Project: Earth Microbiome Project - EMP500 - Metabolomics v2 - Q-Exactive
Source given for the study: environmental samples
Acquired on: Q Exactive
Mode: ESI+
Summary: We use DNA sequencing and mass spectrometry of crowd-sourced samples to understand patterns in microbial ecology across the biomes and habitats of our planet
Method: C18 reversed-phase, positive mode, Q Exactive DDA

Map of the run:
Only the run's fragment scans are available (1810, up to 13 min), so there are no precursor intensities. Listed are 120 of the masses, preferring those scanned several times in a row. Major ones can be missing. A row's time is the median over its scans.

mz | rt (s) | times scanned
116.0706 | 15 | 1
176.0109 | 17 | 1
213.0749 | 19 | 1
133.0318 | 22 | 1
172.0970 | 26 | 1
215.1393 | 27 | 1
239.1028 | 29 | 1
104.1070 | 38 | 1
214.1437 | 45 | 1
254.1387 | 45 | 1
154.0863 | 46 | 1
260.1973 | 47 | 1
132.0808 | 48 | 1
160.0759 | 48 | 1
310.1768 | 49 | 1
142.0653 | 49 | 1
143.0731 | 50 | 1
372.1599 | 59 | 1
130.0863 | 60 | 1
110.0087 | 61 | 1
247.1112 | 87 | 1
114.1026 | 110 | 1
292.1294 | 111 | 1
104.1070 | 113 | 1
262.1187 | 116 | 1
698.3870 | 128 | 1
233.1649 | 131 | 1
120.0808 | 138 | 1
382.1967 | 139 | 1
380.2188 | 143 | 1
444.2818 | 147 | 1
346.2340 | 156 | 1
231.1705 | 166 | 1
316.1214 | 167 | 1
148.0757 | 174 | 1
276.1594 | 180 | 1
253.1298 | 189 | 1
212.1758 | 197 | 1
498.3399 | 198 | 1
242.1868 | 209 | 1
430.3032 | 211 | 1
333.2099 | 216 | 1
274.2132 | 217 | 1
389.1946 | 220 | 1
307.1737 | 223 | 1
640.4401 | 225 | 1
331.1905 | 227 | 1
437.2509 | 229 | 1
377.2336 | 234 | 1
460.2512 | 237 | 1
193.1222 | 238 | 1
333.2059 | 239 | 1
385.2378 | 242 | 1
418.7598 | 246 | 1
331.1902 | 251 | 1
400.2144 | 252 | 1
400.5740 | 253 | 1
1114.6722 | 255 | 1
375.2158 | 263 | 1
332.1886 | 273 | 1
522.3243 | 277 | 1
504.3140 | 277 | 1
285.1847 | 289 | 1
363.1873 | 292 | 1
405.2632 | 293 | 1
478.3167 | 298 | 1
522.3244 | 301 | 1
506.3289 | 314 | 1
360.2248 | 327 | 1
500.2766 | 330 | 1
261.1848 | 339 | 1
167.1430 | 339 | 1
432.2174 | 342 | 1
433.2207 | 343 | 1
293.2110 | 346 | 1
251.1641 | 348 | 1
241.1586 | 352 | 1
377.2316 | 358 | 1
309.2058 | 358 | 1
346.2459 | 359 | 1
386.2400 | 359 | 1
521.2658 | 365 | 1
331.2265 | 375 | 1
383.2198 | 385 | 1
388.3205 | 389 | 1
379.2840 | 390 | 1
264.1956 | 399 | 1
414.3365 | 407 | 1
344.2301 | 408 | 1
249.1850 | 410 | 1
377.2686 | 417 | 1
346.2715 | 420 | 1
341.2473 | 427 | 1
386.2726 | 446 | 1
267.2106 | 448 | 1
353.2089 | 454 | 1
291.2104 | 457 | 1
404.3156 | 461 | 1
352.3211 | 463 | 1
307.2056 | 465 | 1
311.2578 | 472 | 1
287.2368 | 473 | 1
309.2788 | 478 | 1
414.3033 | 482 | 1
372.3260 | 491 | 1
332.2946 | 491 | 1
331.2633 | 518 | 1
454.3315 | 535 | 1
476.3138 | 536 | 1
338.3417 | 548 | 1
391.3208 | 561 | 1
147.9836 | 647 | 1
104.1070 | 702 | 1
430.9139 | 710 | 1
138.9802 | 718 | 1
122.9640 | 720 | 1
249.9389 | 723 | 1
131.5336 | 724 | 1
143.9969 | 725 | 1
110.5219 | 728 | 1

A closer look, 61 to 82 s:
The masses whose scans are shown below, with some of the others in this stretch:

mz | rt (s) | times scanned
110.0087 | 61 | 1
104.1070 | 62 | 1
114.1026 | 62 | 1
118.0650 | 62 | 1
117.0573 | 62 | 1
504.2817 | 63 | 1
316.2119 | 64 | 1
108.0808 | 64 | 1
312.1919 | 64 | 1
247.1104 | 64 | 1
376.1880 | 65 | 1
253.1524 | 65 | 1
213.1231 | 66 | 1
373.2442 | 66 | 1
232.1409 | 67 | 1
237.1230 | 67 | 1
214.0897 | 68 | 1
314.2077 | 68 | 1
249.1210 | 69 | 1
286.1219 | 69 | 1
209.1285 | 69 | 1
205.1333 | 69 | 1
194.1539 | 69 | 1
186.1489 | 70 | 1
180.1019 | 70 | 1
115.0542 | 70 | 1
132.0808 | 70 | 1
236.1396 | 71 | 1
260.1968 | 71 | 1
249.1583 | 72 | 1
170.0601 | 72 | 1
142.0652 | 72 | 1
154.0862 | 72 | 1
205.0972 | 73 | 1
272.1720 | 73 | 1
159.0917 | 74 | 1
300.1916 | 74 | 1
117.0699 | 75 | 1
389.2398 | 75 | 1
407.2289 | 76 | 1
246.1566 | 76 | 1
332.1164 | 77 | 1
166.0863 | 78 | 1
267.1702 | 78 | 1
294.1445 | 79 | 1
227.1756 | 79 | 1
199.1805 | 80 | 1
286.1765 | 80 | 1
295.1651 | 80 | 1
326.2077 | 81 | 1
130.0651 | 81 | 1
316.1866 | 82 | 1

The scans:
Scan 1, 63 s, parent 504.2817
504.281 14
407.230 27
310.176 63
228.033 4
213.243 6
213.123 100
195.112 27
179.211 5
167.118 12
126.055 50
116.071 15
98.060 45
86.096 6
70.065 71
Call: Tentatively O=C(O)C1CCCN1C(=O)C1CCCN1C(=O)C1CCCN1C(=O)C1CCCN1C(=O)C1CCCN1 or a related isomer (C25H37N5O6, [M+H]+). Confidence 0.58.
Peak assignments:
70.065: C4H8N+
86.096: C5H12N+
98.060: C5H8NO+
116.071: C5H10NO2+
126.055: C6H8NO2+
167.118: C9H15N2O+
195.112: C10H15N2O2+
213.123: C10H17N2O3+
310.176: C15H24N3O4+ (loss of C10H14N2O2)
407.230: C20H31N4O5+ (loss of C5H7NO)
504.281: precursor

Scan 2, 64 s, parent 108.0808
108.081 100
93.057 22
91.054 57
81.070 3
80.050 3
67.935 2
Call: Composition C7H10N+; not identified further. Confidence 1.00.
Peak assignments:
80.050: C5H6N+ (loss of C2H4)
81.070: C6H9+ (loss of HCN)
91.054: C7H7+ (loss of NH3)
93.057: C6H7N+•
108.081: precursor

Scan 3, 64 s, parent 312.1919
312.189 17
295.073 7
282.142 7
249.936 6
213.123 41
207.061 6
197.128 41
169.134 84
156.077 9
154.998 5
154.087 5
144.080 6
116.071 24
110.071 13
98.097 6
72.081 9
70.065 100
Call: C15H25N3O4, seen as [M+H]+. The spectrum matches Val-pro-pro, CC(C)C(N)C(=O)N1CCCC1C(=O)N1CCCC1C(=O)O (MSI level 2).
Peak assignments:
70.065: C4H8N+ pyrrolinium (proline/pyrrolidine immonium)
72.081: C4H10N+ valine immonium
116.071: C5H10NO2+ (piece *N1CCCC1C(=O)O)
169.134: C9H17N2O+ (piece *C1CCCN1C(=O)C(N)C(C)C)
197.128: C10H17N2O2+ (piece *C(=O)C1CCCN1C(=O)C(N)C(C)C)
213.123: C10H17N2O3+ (piece *N1CCCC1C(=O)N1CCCC1C(=O)O)
312.189: precursor

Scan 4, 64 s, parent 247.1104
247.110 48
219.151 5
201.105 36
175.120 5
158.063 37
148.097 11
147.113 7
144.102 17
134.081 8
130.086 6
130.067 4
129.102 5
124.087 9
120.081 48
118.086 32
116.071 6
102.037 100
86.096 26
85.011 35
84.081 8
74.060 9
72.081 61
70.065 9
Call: Ion C10H19N2O3S+, likely [M+H]+ of C10H18N2O3S; structure open. Confidence 0.92. Class: Carboxylic acids and derivatives.
Peak assignments:
70.065: C4H8N+ (loss of C6H11NO3S)
72.081: C4H10N+ (loss of C6H9NO3S)
74.060: C3H8NO+ (loss of C7H11NO2S)
84.081: C5H10N+ (loss of C5H9NO3S)
85.011: C4H5S+ (loss of C6H14N2O3)
86.096: C5H12N+ (loss of C5H7NO3S)
102.037: C4H8NS+ (loss of C6H11NO3)
116.071: C5H10NO2+ (loss of C5H9NOS)
118.086: C5H12NO2+ (loss of C5H7NOS)
120.081: C8H10N+
129.102: C6H13N2O+ (loss of C4H6O2S)
130.086: C6H12NO2+ (loss of C4H7NOS)
134.081: C5H12NO3+ (loss of C5H7NS)
144.102: C7H14NO2+ (loss of C3H5NOS)
147.113: C6H15N2O2+ (loss of C4H4OS)
148.097: C6H14NO3+ (loss of C4H5NS)
158.063: C7H12NOS+ (loss of C3H7NO2)
201.105: C9H17N2OS+ (loss of CH2O2)
247.110: precursor

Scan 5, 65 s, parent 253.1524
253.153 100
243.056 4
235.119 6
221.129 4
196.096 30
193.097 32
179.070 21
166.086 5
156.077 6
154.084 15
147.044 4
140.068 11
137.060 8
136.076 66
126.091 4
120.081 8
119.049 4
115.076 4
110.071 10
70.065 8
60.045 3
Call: Ion C11H22N2NaO3+, likely [M+Na]+ of C11H22N2O3; structure open. Confidence 0.76. Class: Carboxylic acids and derivatives. A better scan would help confirm this.
Peak assignments:
60.045: C2H6NO+ (loss of C9H16NNaO2)
70.065: C4H8N+ (loss of C7H14NNaO3)
115.076: C6H11O2+ (loss of C5H11N2NaO)
119.049: C8H7O+
120.081: C8H10N+
126.091: C7H12NO+ (loss of C4H10NNaO2)
136.076: C8H10NO+
137.060: C8H9O2+
140.068: C5H11NNaO2+ (loss of C6H11NO)
154.084: C6H13NNaO2+ (loss of C5H9NO)
166.086: C9H12NO2+
253.153: precursor

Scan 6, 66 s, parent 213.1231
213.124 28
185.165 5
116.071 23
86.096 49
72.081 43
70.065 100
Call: Ion C10H17N2O3+, likely [M+H]+ of C10H16N2O3; structure open. Confidence 0.96. Class: Carboxylic acids and derivatives.
Candidates for C10H16N2O3 [M+H]+, with the chance of each:
Pro-Pro, O=C(O)C1CCCN1C(=O)C1CCCN1 (0.49)
something else (0.51)
Peak assignments:
70.065: C4H8N+ (loss of C6H9NO3)
72.081: C4H10N+ (loss of C6H7NO3)
86.096: C5H12N+ (loss of C5H5NO3)
116.071: C5H10NO2+ (loss of C5H7NO)
213.124: precursor

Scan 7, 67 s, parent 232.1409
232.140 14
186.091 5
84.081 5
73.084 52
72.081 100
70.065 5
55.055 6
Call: Ion formula probably C8H18N5O3+. This spectrum alone may not be enough to confirm it. Confidence 0.55.
Candidates for C8H17N5O3 [M+H]+, with the chance of each:
Gly-Arg, N=C(N)NCCCC(NC(=O)CN)C(=O)O (0.15)
something else (0.85)
Peak assignments:
55.055: C4H7+ (loss of C4H11N5O3)
70.065: C4H8N+ (loss of C4H10N4O3)
72.081: C4H10N+ (loss of C4H8N4O3)
84.081: C5H10N+ (loss of C3H8N4O3)
232.140: precursor

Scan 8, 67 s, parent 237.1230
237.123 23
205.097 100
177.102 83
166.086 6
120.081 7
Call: Composition C12H17N2O3+; not identified further. Confidence 0.99.
Peak assignments:
120.081: C8H10N+ (loss of C4H7NO3)
166.086: C9H12NO2+ (loss of C3H5NO)
177.102: C10H13N2O+ (loss of C2H4O2)
205.097: C11H13N2O2+ (loss of CH4O)
237.123: precursor

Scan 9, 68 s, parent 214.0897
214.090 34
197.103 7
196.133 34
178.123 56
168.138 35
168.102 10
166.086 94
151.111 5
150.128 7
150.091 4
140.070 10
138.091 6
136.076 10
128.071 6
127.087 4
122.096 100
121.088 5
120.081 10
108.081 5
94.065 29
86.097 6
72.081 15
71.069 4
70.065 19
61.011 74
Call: Ion C10H16NO2S+, likely [M+H]+ of C10H15NO2S; structure open. Confidence 0.75.
Candidates for C10H15NO2S [M+H]+, with the chance of each:
C=C(SC)C1CCN2C(=O)OC(C)C12 (0.11)
3-(1-methyl-2H-pyridin-5-yl)-3-methylsulfanylpropanoic acid, CSC(CC(=O)O)C1=CN(C)CC=C1 (0.06)
CSCCCn1ccc(C)c1C(=O)O (0.04)
something else (0.79)
Peak assignments:
61.011: C2H5S+ (loss of C8H11NO2)
70.065: C4H8N+ (loss of C6H8O2S)
72.081: C4H10N+ (loss of C6H6O2S)
86.097: C5H12N+ (loss of C5H4O2S)
94.065: C6H8N+ (loss of C4H8O2S)
108.081: C7H10N+ (loss of C3H6O2S)
120.081: C8H10N+ (loss of C2H6O2S)
122.096: C8H12N+ (loss of C2H4O2S)
128.071: C6H10NO2+ (loss of C4H6S)
136.076: C8H10NO+ (loss of C2H6OS)
138.091: C8H12NO+ (loss of C2H4OS)
140.070: C7H10NO2+ (loss of C3H6S)
150.091: C9H12NO+ (loss of CH4OS)
150.128: C10H16N+ (loss of O2S)
151.111: C10H15O+ (loss of HNOS)
166.086: C9H12NO2+ (loss of CH4S)
168.102: C9H14NO2+ (loss of CH2S)
214.090: precursor

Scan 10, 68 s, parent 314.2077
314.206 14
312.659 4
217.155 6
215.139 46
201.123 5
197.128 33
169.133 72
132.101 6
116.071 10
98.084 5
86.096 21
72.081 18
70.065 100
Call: Ion C15H28N3O4+, likely [M+H]+ of C15H27N3O4; structure open. Confidence 0.97.
Candidates for C15H27N3O4 [M+H]+, with the chance of each:
Val-Pro-Val, CC(C)C(N)C(=O)N1CCCC1C(=O)NC(C(=O)O)C(C)C (0.22)
Pro-Val-Val, CC(C)C(NC(=O)C(NC(=O)C1CCCN1)C(C)C)C(=O)O (0.08)
Val-Val-Pro, CC(C)C(N)C(=O)NC(C(=O)N1CCCC1C(=O)O)C(C)C (0.06)
something else (0.64)
Peak assignments:
70.065: C4H8N+
72.081: C4H10N+
86.096: C5H12N+
116.071: C5H10NO2+ (loss of C10H18N2O2)
132.101: C6H14NO2+ (loss of C9H14N2O2)
169.133: C9H17N2O+ (loss of C6H11NO3)
197.128: C10H17N2O2+ (loss of C5H11NO2)
201.123: C9H17N2O3+ (loss of C6H11NO)
215.139: C10H19N2O3+ (loss of C5H9NO)
217.155: C10H21N2O3+ (loss of C5H7NO)
314.206: precursor

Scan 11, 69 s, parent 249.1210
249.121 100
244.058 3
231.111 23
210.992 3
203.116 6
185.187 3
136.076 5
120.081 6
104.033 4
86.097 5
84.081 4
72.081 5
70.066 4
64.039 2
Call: Ion formula probably C11H18N2NaO3+. Confidence 0.76.
Candidates for C11H18N2O3 [M+Na]+, with the chance of each:
CC1=NN(CCC(C)C)C(=O)C1CC(=O)O (0.09)
Mutaaspergillic acid, CC(C)Cc1ncc(C(C)(C)O)n(O)c1=O (0.08)
Penicillatide A, CC(C)CC(NC=O)C(=O)N1CCCC1=O (0.06)
something else (0.77)
Peak assignments:
64.039: CH6NO2+ (loss of C10H12NNaO)
70.066: C4H8N+ (loss of C7H10NNaO3)
72.081: C4H10N+ (loss of C7H8NNaO3)
84.081: C5H10N+ (loss of C6H8NNaO3)
86.097: C5H12N+ (loss of C6H6NNaO3)
120.081: C8H10N+ (loss of C3H8NNaO3)
136.076: C8H10NO+ (loss of C3H8NNaO2)
203.116: C10H16N2NaO+ (loss of CH2O2)
231.111: C11H16N2NaO2+ (loss of H2O)
249.121: precursor

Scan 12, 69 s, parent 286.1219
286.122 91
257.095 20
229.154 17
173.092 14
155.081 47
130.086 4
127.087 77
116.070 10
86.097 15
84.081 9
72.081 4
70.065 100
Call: Composition C12H20N3O3S+; not identified further. Confidence 0.90.
Candidates for C12H21N3O4S [M+H-H2O]+, with the chance of each:
Gly-Pro-Met, CSCCC(NC(=O)C1CCCN1C(=O)CN)C(=O)O (0.25)
something else (0.75)
Peak assignments:
70.065: C4H8N+
72.081: C4H10N+
84.081: C5H10N+
86.097: C5H12N+
116.070: C5H10NO2+ (loss of C7H10N2OS)
127.087: C6H11N2O+ (loss of C6H9NO2S)
130.086: C6H12NO2+ (loss of C6H8N2OS)
155.081: C7H11N2O2+ (loss of C5H9NOS)
173.092: C7H13N2O3+ (loss of C5H7NS)
257.095: C11H17N2O3S+ (loss of CH3N)
286.122: precursor

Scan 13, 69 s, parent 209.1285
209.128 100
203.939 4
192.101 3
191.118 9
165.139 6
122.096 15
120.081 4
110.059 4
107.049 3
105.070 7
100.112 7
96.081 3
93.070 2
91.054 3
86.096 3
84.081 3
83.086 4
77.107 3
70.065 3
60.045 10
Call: Composition C11H17N2O2+; not identified further. Confidence 0.98.
Peak assignments:
60.045: C2H6NO+ (loss of C9H11NO)
70.065: C4H8N+ (loss of C7H9NO2)
83.086: C6H11+ (loss of C5H6N2O2)
84.081: C5H10N+ (loss of C6H7NO2)
86.096: C5H12N+ (loss of C6H5NO2)
91.054: C7H7+ (loss of C4H10N2O2)
93.070: C7H9+ (loss of C4H8N2O2)
96.081: C6H10N+ (loss of C5H7NO2)
100.112: C6H14N+ (loss of C5H3NO2)
105.070: C8H9+ (loss of C3H8N2O2)
107.049: C7H7O+ (loss of C4H10N2O)
110.059: C6H8NO+ (loss of C5H9NO)
120.081: C8H10N+ (loss of C3H7NO2)
122.096: C8H12N+ (loss of C3H5NO2)
165.139: C10H17N2+ (loss of CO2)
191.118: C11H15N2O+ (loss of H2O)
192.101: C11H14NO2+ (loss of NH3)
209.128: precursor

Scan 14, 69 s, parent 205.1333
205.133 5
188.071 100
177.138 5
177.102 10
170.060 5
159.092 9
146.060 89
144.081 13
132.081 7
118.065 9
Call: C12H16N2O, seen as [M+H]+. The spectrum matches Psilocin, CN(C)CCc1c[nH]c2cccc(O)c12 (MSI level 2).
Peak assignments:
118.065: C8H8N+ (loss of C4H9NO)
132.081: C9H10N+ (loss of C3H7NO)
144.081: C10H10N+ (loss of C2H7NO)
146.060: C9H8NO+ (piece *Cc1c[nH]c2cccc(O)c12)
159.092: C10H11N2+ (loss of C2H6O)
205.133: precursor

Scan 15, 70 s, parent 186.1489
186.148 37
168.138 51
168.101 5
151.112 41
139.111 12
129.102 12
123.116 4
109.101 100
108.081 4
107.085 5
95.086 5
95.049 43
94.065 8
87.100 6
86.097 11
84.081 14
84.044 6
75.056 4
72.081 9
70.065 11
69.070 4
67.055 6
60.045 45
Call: Composition C10H20NO2+; not identified further. Confidence 1.00.
Peak assignments:
60.045: C2H6NO+ (loss of C8H14O)
67.055: C5H7+ (loss of C5H13NO2)
69.070: C5H9+ (loss of C5H11NO2)
70.065: C4H8N+ (loss of C6H12O2)
72.081: C4H10N+ (loss of C6H10O2)
84.044: C4H6NO+ (loss of C6H14O)
84.081: C5H10N+ (loss of C5H10O2)
86.097: C5H12N+ (loss of C5H8O2)
94.065: C6H8N+
95.049: C6H7O+
95.086: C7H11+ (loss of C3H9NO2)
107.085: C8H11+
108.081: C7H10N+
109.101: C8H13+ (loss of C2H7NO2)
123.116: C9H15+ (loss of CH5NO2)
139.111: C9H15O+ (loss of CH5NO)
151.112: C10H15O+ (loss of H2O + NH3)
168.138: C10H18NO+ (loss of H2O)
186.148: precursor

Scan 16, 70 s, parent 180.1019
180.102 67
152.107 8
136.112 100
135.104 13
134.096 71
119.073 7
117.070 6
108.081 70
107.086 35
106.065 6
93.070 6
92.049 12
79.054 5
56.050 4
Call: Ion C10H14NO2+, likely [M+H]+ of C10H13NO2; structure open. Confidence 0.85.
Peak assignments:
56.050: C3H6N+ (loss of C7H8O2)
79.054: C6H7+ (loss of C4H7NO2)
92.049: C6H6N+ (loss of C4H8O2)
93.070: C7H9+ (loss of C3H5NO2)
106.065: C7H8N+ (loss of C3H6O2)
107.086: C8H11+ (loss of C2H3NO2)
108.081: C7H10N+ (loss of C3H4O2)
117.070: C9H9+ (loss of CH5NO2)
134.096: C9H12N+ (loss of CH2O2)
135.104: C9H13N+•
136.112: C9H14N+ (loss of CO2)
152.107: C9H14NO+ (loss of CO)
180.102: precursor

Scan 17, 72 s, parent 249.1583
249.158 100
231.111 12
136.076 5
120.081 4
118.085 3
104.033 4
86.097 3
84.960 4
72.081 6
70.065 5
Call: Ion formula probably C12H22N2NaO2+. This ion alone may not settle the call. Confidence 0.64.
Peak assignments:
70.065: C4H8N+ (loss of C8H14NNaO2)
72.081: C4H10N+ (loss of C8H12NNaO2)
86.097: C5H12N+ (loss of C7H10NNaO2)
118.085: C5H12NO2+ (loss of C7H10NNa)
120.081: C8H10N+
136.076: C8H10NO+
249.158: precursor

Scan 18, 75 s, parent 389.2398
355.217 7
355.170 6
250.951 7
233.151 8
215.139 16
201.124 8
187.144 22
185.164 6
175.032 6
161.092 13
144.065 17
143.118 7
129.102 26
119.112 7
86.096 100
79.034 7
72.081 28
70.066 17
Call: Ion C17H33N4O6+, likely [M+H]+ of C17H32N4O6; structure open. Confidence 0.92. Class: Polypeptides.
Peak assignments:
70.066: C4H8N+
72.081: C4H10N+
86.096: C5H12N+
129.102: C6H13N2O+
143.118: C7H15N2O+
144.065: C6H10NO3+
161.092: C6H13N2O3+
185.164: C10H21N2O+
187.144: C9H19N2O2+
201.124: C9H17N2O3+ (loss of C8H16N2O3)
215.139: C10H19N2O3+ (loss of C7H14N2O3)

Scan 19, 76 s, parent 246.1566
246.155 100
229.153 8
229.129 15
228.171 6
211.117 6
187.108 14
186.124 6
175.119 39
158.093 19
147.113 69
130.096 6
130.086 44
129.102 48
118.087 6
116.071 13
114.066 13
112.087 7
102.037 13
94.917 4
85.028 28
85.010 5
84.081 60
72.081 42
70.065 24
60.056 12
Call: Ion C9H20N5O3+, likely [M+H]+ of C9H19N5O3; structure open. Confidence 0.97.
Candidates for C9H19N5O3 [M+H]+, with the chance of each:
alanylarginine, CC(N)C(=O)NC(CCCN=C(N)N)C(=O)O (0.22)
Arginylalanine, CC(NC(=O)C(N)CCCNC(=N)N)C(=O)O (0.13)
something else (0.65)
Peak assignments:
70.065: C4H8N+ (loss of C5H12N4O3)
72.081: C4H10N+ (loss of C5H10N4O3)
84.081: C5H10N+ (loss of C4H10N4O3)
85.028: C4H5O2+ (loss of C5H15N5O)
112.087: C5H10N3+ (loss of C4H10N2O3)
114.066: C4H8N3O+ (loss of C5H12N2O2)
116.071: C5H10NO2+ (loss of C4H10N4O)
118.087: C5H12NO2+ (loss of C4H8N4O)
129.102: C6H13N2O+ (loss of C3H7N3O2)
130.086: C6H12NO2+ (loss of C3H8N4O)
147.113: C6H15N2O2+ (loss of C3H5N3O)
158.093: C6H12N3O2+ (loss of C3H8N2O)
175.119: C6H15N4O2+ (loss of C3H5NO)
186.124: C8H16N3O2+ (loss of CH4N2O)
187.108: C8H15N2O3+ (loss of CH5N3)
229.129: C9H17N4O3+ (loss of NH3)
246.155: precursor

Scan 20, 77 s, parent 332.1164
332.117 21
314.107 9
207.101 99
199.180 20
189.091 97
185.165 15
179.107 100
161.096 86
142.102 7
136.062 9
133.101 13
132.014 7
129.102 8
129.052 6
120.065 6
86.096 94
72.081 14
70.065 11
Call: Ion formula probably C14H22NO6S+. Confidence 0.75.
Peak assignments:
70.065: C4H8N+
72.081: C4H10N+
86.096: C5H12N+
120.065: C4H10NO3+
133.101: C10H13+ (loss of C4H9NO6S)
161.096: C11H13O+ (loss of C3H9NO5S)
179.107: C11H15O2+ (loss of C3H7NO4S)
189.091: C12H13O2+
207.101: C12H15O3+ (loss of C2H7NO3S)
332.117: precursor

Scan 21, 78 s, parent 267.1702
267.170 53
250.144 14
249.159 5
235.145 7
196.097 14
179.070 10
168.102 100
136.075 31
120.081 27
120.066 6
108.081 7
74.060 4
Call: Composition C14H23N2O3+; not identified further. Confidence 0.97.
Peak assignments:
74.060: C3H8NO+ (loss of C11H15NO2)
108.081: C7H10N+ (loss of C7H13NO3)
120.066: C4H10NO3+ (loss of C10H13N)
120.081: C8H10N+ (loss of C6H13NO3)
136.075: C8H10NO+ (loss of C6H13NO2)
168.102: C9H14NO2+ (loss of C5H9NO)
179.070: C10H11O3+ (loss of C4H12N2)
196.097: C10H14NO3+ (loss of C4H9N)
235.145: C13H19N2O2+ (loss of CH4O)
250.144: C14H20NO3+ (loss of NH3)
267.170: precursor

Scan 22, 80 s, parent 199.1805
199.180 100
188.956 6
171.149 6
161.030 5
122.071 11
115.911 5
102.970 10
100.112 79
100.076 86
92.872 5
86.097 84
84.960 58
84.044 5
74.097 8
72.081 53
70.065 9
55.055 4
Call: Composition C11H23N2O+; not identified further. Confidence 0.99.
Peak assignments:
55.055: C4H7+ (loss of C7H16N2O)
70.065: C4H8N+ (loss of C7H15NO)
72.081: C4H10N+ (loss of C7H13NO)
74.097: C4H12N+ (loss of C7H11NO)
84.044: C4H6NO+ (loss of C7H17N)
86.097: C5H12N+ (loss of C6H11NO)
100.076: C5H10NO+ (loss of C6H13N)
100.112: C6H14N+ (loss of C5H9NO)
171.149: C9H19N2O+ (loss of C2H4)
199.180: precursor

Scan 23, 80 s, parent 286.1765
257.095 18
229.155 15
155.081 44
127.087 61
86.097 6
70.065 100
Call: Level 3: related to the [M+H]+ ion of diprotin A, CCC(C)C(N)C(=O)N1CCCC1C(=O)NC(C(=O)O)C(C)CC, with -C4H8 (-56.0626 Da). Ion C13H24N3O4+, neutral C13H23N3O4. The link is tentative.
Peak assignments:
70.065: C4H8N+
86.097: C5H12N+
127.087: C6H11N2O+ (loss of C7H13NO3)
155.081: C7H11N2O2+ (loss of C6H13NO2)
229.155: C11H21N2O3+ (loss of C2H3NO)

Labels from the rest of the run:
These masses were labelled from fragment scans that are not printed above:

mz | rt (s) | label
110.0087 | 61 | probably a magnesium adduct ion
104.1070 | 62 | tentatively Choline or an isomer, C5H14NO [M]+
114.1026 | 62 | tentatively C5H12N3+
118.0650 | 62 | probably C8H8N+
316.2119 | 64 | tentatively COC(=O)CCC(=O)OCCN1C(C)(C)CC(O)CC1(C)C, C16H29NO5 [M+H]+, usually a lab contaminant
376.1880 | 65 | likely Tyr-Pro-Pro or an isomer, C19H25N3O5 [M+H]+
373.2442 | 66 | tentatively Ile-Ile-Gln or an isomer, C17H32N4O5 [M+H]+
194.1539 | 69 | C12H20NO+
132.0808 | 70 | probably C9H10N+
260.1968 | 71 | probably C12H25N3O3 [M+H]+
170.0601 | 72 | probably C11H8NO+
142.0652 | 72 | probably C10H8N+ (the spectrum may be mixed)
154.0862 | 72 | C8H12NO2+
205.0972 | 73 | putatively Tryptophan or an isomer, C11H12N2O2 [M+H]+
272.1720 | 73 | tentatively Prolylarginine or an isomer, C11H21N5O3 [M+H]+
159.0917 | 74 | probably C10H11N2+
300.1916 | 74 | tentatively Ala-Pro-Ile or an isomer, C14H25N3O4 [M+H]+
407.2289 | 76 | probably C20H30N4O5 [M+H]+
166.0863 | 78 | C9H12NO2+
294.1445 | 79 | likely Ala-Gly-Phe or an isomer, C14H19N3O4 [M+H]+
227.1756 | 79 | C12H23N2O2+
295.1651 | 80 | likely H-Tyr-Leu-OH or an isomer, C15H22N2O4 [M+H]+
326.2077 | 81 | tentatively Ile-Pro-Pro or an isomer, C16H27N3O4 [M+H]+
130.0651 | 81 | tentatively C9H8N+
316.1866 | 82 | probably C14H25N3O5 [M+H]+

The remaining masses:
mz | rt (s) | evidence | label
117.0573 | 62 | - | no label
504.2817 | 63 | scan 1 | tentatively O=C(O)C1CCCN1C(=O)C1CCCN1C(=O)C1CCCN1C(=O)C1CCCN1C(=O)C1CCCN1 or an isomer, C25H37N5O6 [M+H]+
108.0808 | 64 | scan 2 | C7H10N+
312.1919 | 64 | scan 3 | putatively Val-pro-pro, C15H25N3O4 [M+H]+
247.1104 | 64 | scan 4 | probably C10H18N2O3S [M+H]+
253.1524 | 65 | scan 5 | probably C11H22N2O3 [M+Na]+
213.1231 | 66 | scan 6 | probably C10H16N2O3 [M+H]+
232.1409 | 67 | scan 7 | tentatively C8H18N5O3+
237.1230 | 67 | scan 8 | C12H17N2O3+
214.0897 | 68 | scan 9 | probably C10H15NO2S [M+H]+
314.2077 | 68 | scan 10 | probably C15H27N3O4 [M+H]+
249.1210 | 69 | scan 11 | tentatively C11H18N2NaO3+
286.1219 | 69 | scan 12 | C12H20N3O3S+
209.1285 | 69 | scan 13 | C11H17N2O2+
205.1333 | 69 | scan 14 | putatively Psilocin, C12H16N2O [M+H]+
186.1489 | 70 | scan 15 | C10H20NO2+
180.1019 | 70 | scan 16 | probably C10H13NO2 [M+H]+
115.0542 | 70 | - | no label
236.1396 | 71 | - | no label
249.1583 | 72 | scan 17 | tentatively C12H22N2NaO2+
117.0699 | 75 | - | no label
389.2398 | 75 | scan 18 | probably C17H32N4O6 [M+H]+
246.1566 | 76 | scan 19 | probably C9H19N5O3 [M+H]+
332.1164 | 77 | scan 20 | tentatively C14H22NO6S+
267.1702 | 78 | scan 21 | C14H23N2O3+
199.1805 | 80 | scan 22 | C11H23N2O+
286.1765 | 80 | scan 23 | probably C13H23N3O4 [M+H]+